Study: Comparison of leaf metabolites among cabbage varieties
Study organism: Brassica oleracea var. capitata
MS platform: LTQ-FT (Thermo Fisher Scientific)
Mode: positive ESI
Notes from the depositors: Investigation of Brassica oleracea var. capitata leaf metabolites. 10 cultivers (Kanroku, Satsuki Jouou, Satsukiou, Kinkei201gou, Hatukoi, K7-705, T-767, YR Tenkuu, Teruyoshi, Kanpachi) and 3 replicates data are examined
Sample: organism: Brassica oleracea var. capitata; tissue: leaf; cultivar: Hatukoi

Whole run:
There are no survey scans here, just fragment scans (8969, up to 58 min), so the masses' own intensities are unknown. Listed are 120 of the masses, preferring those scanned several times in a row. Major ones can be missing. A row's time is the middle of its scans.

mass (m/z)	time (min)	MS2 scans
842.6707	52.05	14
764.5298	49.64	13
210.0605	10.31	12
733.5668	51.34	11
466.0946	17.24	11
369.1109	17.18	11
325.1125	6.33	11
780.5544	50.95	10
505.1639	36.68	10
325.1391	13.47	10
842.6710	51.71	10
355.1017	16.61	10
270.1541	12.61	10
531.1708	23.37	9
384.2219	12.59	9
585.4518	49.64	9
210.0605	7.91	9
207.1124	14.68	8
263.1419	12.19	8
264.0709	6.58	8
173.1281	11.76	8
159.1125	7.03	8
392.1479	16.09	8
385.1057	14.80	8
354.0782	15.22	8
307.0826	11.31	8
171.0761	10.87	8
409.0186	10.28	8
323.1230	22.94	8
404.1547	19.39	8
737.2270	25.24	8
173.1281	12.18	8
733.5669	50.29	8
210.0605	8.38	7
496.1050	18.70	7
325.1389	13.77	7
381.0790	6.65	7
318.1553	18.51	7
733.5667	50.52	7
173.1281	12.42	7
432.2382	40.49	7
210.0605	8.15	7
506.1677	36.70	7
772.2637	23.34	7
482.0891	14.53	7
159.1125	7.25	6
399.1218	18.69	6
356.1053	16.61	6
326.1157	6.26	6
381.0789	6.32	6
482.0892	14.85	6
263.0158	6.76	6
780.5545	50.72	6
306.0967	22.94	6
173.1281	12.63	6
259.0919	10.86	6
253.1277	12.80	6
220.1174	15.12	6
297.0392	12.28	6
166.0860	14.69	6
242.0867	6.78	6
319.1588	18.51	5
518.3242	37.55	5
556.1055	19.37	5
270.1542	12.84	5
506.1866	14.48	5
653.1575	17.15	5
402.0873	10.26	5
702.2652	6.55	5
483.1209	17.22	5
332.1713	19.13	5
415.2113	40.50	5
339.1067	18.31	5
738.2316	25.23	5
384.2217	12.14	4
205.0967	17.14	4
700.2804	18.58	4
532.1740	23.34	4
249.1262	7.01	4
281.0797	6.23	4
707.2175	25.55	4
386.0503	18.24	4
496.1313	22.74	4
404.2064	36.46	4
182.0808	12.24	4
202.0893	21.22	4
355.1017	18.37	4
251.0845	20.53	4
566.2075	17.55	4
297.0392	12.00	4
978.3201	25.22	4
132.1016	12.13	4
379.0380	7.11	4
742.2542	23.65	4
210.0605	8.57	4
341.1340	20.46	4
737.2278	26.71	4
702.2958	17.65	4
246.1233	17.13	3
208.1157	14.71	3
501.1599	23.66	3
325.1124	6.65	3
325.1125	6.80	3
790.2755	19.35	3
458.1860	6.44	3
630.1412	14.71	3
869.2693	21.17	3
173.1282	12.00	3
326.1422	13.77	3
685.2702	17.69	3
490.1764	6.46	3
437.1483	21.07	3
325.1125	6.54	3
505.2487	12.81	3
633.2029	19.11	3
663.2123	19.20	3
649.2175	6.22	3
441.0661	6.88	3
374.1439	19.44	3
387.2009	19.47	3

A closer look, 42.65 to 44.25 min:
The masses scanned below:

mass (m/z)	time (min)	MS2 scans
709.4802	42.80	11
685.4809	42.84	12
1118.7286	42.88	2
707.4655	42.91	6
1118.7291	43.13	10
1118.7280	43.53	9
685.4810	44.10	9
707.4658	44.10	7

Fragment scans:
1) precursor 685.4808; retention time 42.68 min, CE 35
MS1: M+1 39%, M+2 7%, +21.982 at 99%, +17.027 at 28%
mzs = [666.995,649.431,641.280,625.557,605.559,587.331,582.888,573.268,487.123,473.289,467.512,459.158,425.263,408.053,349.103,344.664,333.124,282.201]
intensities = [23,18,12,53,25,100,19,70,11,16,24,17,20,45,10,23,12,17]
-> Best ion formula, uncertain: C38H70O8P+. A better scan would help confirm this. Some main peaks are unassigned, so the spectrum may be mixed.

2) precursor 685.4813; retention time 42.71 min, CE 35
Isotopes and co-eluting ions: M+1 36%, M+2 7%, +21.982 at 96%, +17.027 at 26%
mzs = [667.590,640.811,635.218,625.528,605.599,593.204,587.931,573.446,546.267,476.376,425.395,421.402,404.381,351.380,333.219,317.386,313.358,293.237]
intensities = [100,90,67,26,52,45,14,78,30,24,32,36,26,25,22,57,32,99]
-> Best ion formula, uncertain: C38H70O8P+. A better scan would help confirm this. Some main peaks are unassigned, so the spectrum may be mixed.

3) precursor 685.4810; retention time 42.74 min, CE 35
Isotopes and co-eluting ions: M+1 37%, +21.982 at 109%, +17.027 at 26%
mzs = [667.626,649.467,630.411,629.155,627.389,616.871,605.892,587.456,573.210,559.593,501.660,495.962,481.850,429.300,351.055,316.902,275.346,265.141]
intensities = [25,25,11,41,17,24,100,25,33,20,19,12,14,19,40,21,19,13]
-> Best ion formula, uncertain: C38H70O8P+. A better scan would help confirm this. Some main peaks are unassigned, so the spectrum may be mixed.

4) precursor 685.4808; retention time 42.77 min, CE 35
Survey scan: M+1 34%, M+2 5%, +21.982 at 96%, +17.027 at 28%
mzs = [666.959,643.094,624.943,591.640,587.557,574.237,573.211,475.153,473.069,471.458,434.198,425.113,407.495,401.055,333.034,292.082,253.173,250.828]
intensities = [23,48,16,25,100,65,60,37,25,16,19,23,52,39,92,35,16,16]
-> Best ion formula, uncertain: C38H70O8P+. A better scan would help confirm this. Some main peaks are unassigned, so the spectrum may be mixed.

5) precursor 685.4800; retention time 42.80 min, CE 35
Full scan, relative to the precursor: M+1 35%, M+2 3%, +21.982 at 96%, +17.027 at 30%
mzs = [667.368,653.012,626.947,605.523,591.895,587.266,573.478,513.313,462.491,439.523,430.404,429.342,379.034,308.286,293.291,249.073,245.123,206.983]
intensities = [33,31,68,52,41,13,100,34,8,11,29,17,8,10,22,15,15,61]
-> Best ion formula, uncertain: C38H70O8P+. A better scan would help confirm this. Some main peaks are unassigned, so the spectrum may be mixed.

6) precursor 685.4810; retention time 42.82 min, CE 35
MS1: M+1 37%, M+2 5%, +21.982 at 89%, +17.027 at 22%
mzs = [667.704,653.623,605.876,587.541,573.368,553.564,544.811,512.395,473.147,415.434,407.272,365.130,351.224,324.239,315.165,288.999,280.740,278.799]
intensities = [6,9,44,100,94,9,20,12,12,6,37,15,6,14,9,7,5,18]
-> Best ion formula, uncertain: C38H70O8P+. A better scan would help confirm this. Some main peaks are unassigned, so the spectrum may be mixed.

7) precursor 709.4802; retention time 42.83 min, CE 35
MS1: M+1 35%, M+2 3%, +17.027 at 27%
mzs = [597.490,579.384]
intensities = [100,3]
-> Best ion formula, uncertain: C40H70O8P+. Confidence 0.55.
Possible structures for C40H69O8P [M+H]+ (probability):
CCC=CCC=CCC=CCC=CCCCCCCCCC(=O)OC(COC(=O)CCCCCCCC=CCCCC)COP(=O)(O)OC 0.16
CCC=CCC=CCC=CCCCCCCCCCC(=O)OC(COC(=O)CCCCCCCC=CCC=CCCC)COP(=O)(O)OC 0.07
CCC=CCC=CCC=CCCCCCC(=O)OC(COC(=O)CCCCCCCCCC=CCC=CCCCCC)COP(=O)(O)OC 0.06
CCC=CCC=CCC=CCCCCCCCC(=O)OC(COC(=O)CCCCCCCC=CCC=CCCCCC)COP(=O)(O)OC 0.06
CCC=CCC=CCC=CCC=CCCCCCCC(=O)OC(COC(=O)CCCCCCCC=CCCCCCC)COP(=O)(O)OC 0.05
none of these 0.60

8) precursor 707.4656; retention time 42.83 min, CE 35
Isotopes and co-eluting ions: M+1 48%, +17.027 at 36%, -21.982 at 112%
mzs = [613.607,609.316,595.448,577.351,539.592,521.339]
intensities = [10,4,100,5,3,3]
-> A weak lead: PA 35:3, C38H69O8P, [M+Na]+. This ion alone may not settle the call. Confidence 0.55.

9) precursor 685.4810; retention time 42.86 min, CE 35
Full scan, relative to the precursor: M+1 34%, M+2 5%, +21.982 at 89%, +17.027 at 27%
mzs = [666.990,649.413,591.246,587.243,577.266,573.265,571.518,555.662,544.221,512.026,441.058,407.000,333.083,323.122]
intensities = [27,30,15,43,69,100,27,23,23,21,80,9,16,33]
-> Best ion formula, uncertain: C38H70O8P+. A better scan would help confirm this. Some main peaks are unassigned, so the spectrum may be mixed.

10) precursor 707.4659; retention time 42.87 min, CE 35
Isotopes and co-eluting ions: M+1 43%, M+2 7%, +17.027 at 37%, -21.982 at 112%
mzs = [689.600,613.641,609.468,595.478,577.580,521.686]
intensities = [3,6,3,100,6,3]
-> Best ion formula, uncertain: C38H69NaO8P+. This ion alone may not settle the call.

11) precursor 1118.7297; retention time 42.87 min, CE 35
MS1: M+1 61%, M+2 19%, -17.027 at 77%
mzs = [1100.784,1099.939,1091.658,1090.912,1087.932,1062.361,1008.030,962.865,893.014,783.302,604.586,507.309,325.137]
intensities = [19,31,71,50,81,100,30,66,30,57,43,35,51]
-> Best ion formula, uncertain: C60H96N9O11+. This ion alone may not settle the call. Some main peaks are unassigned, so the spectrum may be mixed.

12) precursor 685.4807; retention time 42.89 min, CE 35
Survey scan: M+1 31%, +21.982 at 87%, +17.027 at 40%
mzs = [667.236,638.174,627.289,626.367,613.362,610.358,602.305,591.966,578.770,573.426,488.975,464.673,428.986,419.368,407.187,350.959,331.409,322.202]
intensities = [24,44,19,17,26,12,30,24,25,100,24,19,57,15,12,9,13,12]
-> Best ion formula, uncertain: C38H70O8P+. A better scan would help confirm this. Some main peaks are unassigned, so the spectrum may be mixed.

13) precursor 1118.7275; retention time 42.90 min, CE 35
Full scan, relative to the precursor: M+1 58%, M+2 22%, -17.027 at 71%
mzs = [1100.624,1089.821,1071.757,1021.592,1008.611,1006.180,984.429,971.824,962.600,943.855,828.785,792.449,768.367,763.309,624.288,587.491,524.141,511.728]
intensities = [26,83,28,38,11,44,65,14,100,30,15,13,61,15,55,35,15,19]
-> Best ion formula, uncertain: C60H96N9O11+. This ion alone may not settle the call. Some main peaks are unassigned, so the spectrum may be mixed.

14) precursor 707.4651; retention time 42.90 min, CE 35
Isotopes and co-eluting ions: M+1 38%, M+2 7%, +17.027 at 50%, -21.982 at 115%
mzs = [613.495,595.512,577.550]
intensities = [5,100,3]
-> Best ion formula, uncertain: C38H69NaO8P+. This ion alone may not settle the call. Some main peaks are unassigned, so the spectrum may be mixed.

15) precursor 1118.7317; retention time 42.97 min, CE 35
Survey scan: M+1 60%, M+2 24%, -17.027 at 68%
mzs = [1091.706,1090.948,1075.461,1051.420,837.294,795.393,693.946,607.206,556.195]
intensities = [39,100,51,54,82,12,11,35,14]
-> Best ion formula, uncertain: C60H96N9O11+. This ion alone may not settle the call. Some main peaks are unassigned, so the spectrum may be mixed.

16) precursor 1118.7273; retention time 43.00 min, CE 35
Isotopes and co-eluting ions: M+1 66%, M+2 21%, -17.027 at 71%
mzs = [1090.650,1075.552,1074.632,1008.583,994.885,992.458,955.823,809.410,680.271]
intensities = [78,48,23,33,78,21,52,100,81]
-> Best ion formula, uncertain: C60H96N9O11+. This ion alone may not settle the call. Some main peaks are unassigned, so the spectrum may be mixed.

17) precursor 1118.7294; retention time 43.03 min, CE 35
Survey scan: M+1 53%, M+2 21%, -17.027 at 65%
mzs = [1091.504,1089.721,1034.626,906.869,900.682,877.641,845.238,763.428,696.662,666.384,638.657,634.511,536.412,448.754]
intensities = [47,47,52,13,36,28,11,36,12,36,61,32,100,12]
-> Best ion formula, uncertain: C60H96N9O11+. This ion alone may not settle the call. Confidence 0.84.

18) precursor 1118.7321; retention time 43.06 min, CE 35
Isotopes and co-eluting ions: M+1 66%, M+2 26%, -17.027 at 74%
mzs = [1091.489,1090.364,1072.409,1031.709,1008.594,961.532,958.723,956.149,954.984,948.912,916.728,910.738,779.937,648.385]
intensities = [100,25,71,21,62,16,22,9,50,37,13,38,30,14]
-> Best ion formula, uncertain: C60H96N9O11+. This ion alone may not settle the call. Some main peaks are unassigned, so the spectrum may be mixed.

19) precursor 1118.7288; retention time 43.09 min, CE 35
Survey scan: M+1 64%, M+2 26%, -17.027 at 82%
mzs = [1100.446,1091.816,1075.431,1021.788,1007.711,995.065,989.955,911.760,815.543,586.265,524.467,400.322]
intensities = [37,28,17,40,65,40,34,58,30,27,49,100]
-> Best ion formula, uncertain: C60H96N9O11+. This ion alone may not settle the call. Some main peaks are unassigned, so the spectrum may be mixed.

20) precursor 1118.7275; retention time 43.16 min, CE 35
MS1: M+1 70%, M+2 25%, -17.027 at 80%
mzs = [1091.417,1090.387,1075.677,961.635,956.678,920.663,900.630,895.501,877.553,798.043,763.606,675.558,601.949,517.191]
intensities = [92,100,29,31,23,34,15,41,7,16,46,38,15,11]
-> Losses from the precursor: C6H10O5 to 956.678. Best ion formula, uncertain: C60H96N9O11+. This ion alone may not settle the call. Confidence 0.74.

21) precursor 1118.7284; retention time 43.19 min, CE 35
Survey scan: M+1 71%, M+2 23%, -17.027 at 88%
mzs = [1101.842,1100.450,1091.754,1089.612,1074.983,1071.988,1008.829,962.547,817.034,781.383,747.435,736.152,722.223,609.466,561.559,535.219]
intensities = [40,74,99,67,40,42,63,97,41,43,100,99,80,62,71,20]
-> Best ion formula, uncertain: C60H96N9O11+. This ion alone may not settle the call. Some main peaks are unassigned, so the spectrum may be mixed.

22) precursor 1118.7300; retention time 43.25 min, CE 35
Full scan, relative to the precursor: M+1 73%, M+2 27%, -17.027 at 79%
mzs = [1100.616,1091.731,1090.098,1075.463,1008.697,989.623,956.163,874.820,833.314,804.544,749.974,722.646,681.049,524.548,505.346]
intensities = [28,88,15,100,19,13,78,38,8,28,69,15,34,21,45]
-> Best ion formula, uncertain: C60H96N9O11+. This ion alone may not settle the call. Some main peaks are unassigned, so the spectrum may be mixed.

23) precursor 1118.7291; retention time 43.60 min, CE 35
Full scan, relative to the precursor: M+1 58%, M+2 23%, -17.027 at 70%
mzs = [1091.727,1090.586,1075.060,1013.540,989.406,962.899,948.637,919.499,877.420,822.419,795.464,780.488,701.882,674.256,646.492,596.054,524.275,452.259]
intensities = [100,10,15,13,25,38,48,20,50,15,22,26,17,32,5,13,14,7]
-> Best ion formula, uncertain: C60H96N9O11+. This ion alone may not settle the call. Some main peaks are unassigned, so the spectrum may be mixed.

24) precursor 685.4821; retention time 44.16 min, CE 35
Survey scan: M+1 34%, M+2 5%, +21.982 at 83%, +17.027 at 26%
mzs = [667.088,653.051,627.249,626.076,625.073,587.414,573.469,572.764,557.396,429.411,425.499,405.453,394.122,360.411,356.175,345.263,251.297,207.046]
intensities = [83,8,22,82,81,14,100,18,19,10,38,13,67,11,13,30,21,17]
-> Best ion formula, uncertain: C38H70O8P+. A better scan would help confirm this. Some main peaks are unassigned, so the spectrum may be mixed.

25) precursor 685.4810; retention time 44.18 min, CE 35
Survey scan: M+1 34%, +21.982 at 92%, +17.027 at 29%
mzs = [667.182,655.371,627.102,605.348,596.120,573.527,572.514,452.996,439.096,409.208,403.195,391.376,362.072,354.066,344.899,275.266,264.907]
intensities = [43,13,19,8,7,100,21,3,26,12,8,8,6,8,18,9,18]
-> Best ion formula, uncertain: C38H70O8P+. A better scan would help confirm this. Some main peaks are unassigned, so the spectrum may be mixed.

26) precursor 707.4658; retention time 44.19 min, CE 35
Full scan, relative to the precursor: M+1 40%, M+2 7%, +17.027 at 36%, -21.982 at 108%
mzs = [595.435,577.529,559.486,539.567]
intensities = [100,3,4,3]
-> A weak lead: PA 35:3, C38H69O8P, [M+Na]+. This ion alone may not settle the call. Confidence 0.53.

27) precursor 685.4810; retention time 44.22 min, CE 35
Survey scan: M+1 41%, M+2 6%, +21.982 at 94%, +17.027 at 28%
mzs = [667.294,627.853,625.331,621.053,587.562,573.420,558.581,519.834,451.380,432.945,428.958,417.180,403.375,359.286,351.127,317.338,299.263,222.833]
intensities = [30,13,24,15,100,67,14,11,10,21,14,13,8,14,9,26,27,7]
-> Best ion formula, uncertain: C38H70O8P+. A better scan would help confirm this. Some main peaks are unassigned, so the spectrum may be mixed.

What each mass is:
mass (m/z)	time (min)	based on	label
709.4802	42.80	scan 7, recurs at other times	tentatively C40H70O8P+ (perhaps background, or a peak's tail)
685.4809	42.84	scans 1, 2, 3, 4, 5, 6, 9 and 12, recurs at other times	tentatively C38H70O8P+ (the spectrum may be mixed) (perhaps background, or a peak's tail)
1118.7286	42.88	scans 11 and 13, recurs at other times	tentatively C60H96N9O11+ (the spectrum may be mixed) (perhaps background, or a peak's tail)
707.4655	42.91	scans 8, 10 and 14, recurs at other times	tentatively PA 35:3, C38H69O8P [M+Na]+ (perhaps background, or a peak's tail)
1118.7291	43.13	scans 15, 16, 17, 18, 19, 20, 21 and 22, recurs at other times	tentatively C60H96N9O11+ (the spectrum may be mixed) (perhaps background, or a peak's tail)
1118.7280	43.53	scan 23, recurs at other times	tentatively C60H96N9O11+ (the spectrum may be mixed) (perhaps background, or a peak's tail)
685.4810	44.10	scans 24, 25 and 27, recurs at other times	tentatively C38H70O8P+ (the spectrum may be mixed) (perhaps background, or a peak's tail)
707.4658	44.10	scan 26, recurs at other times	tentatively PA 35:3, C38H69O8P [M+Na]+ (perhaps background, or a peak's tail)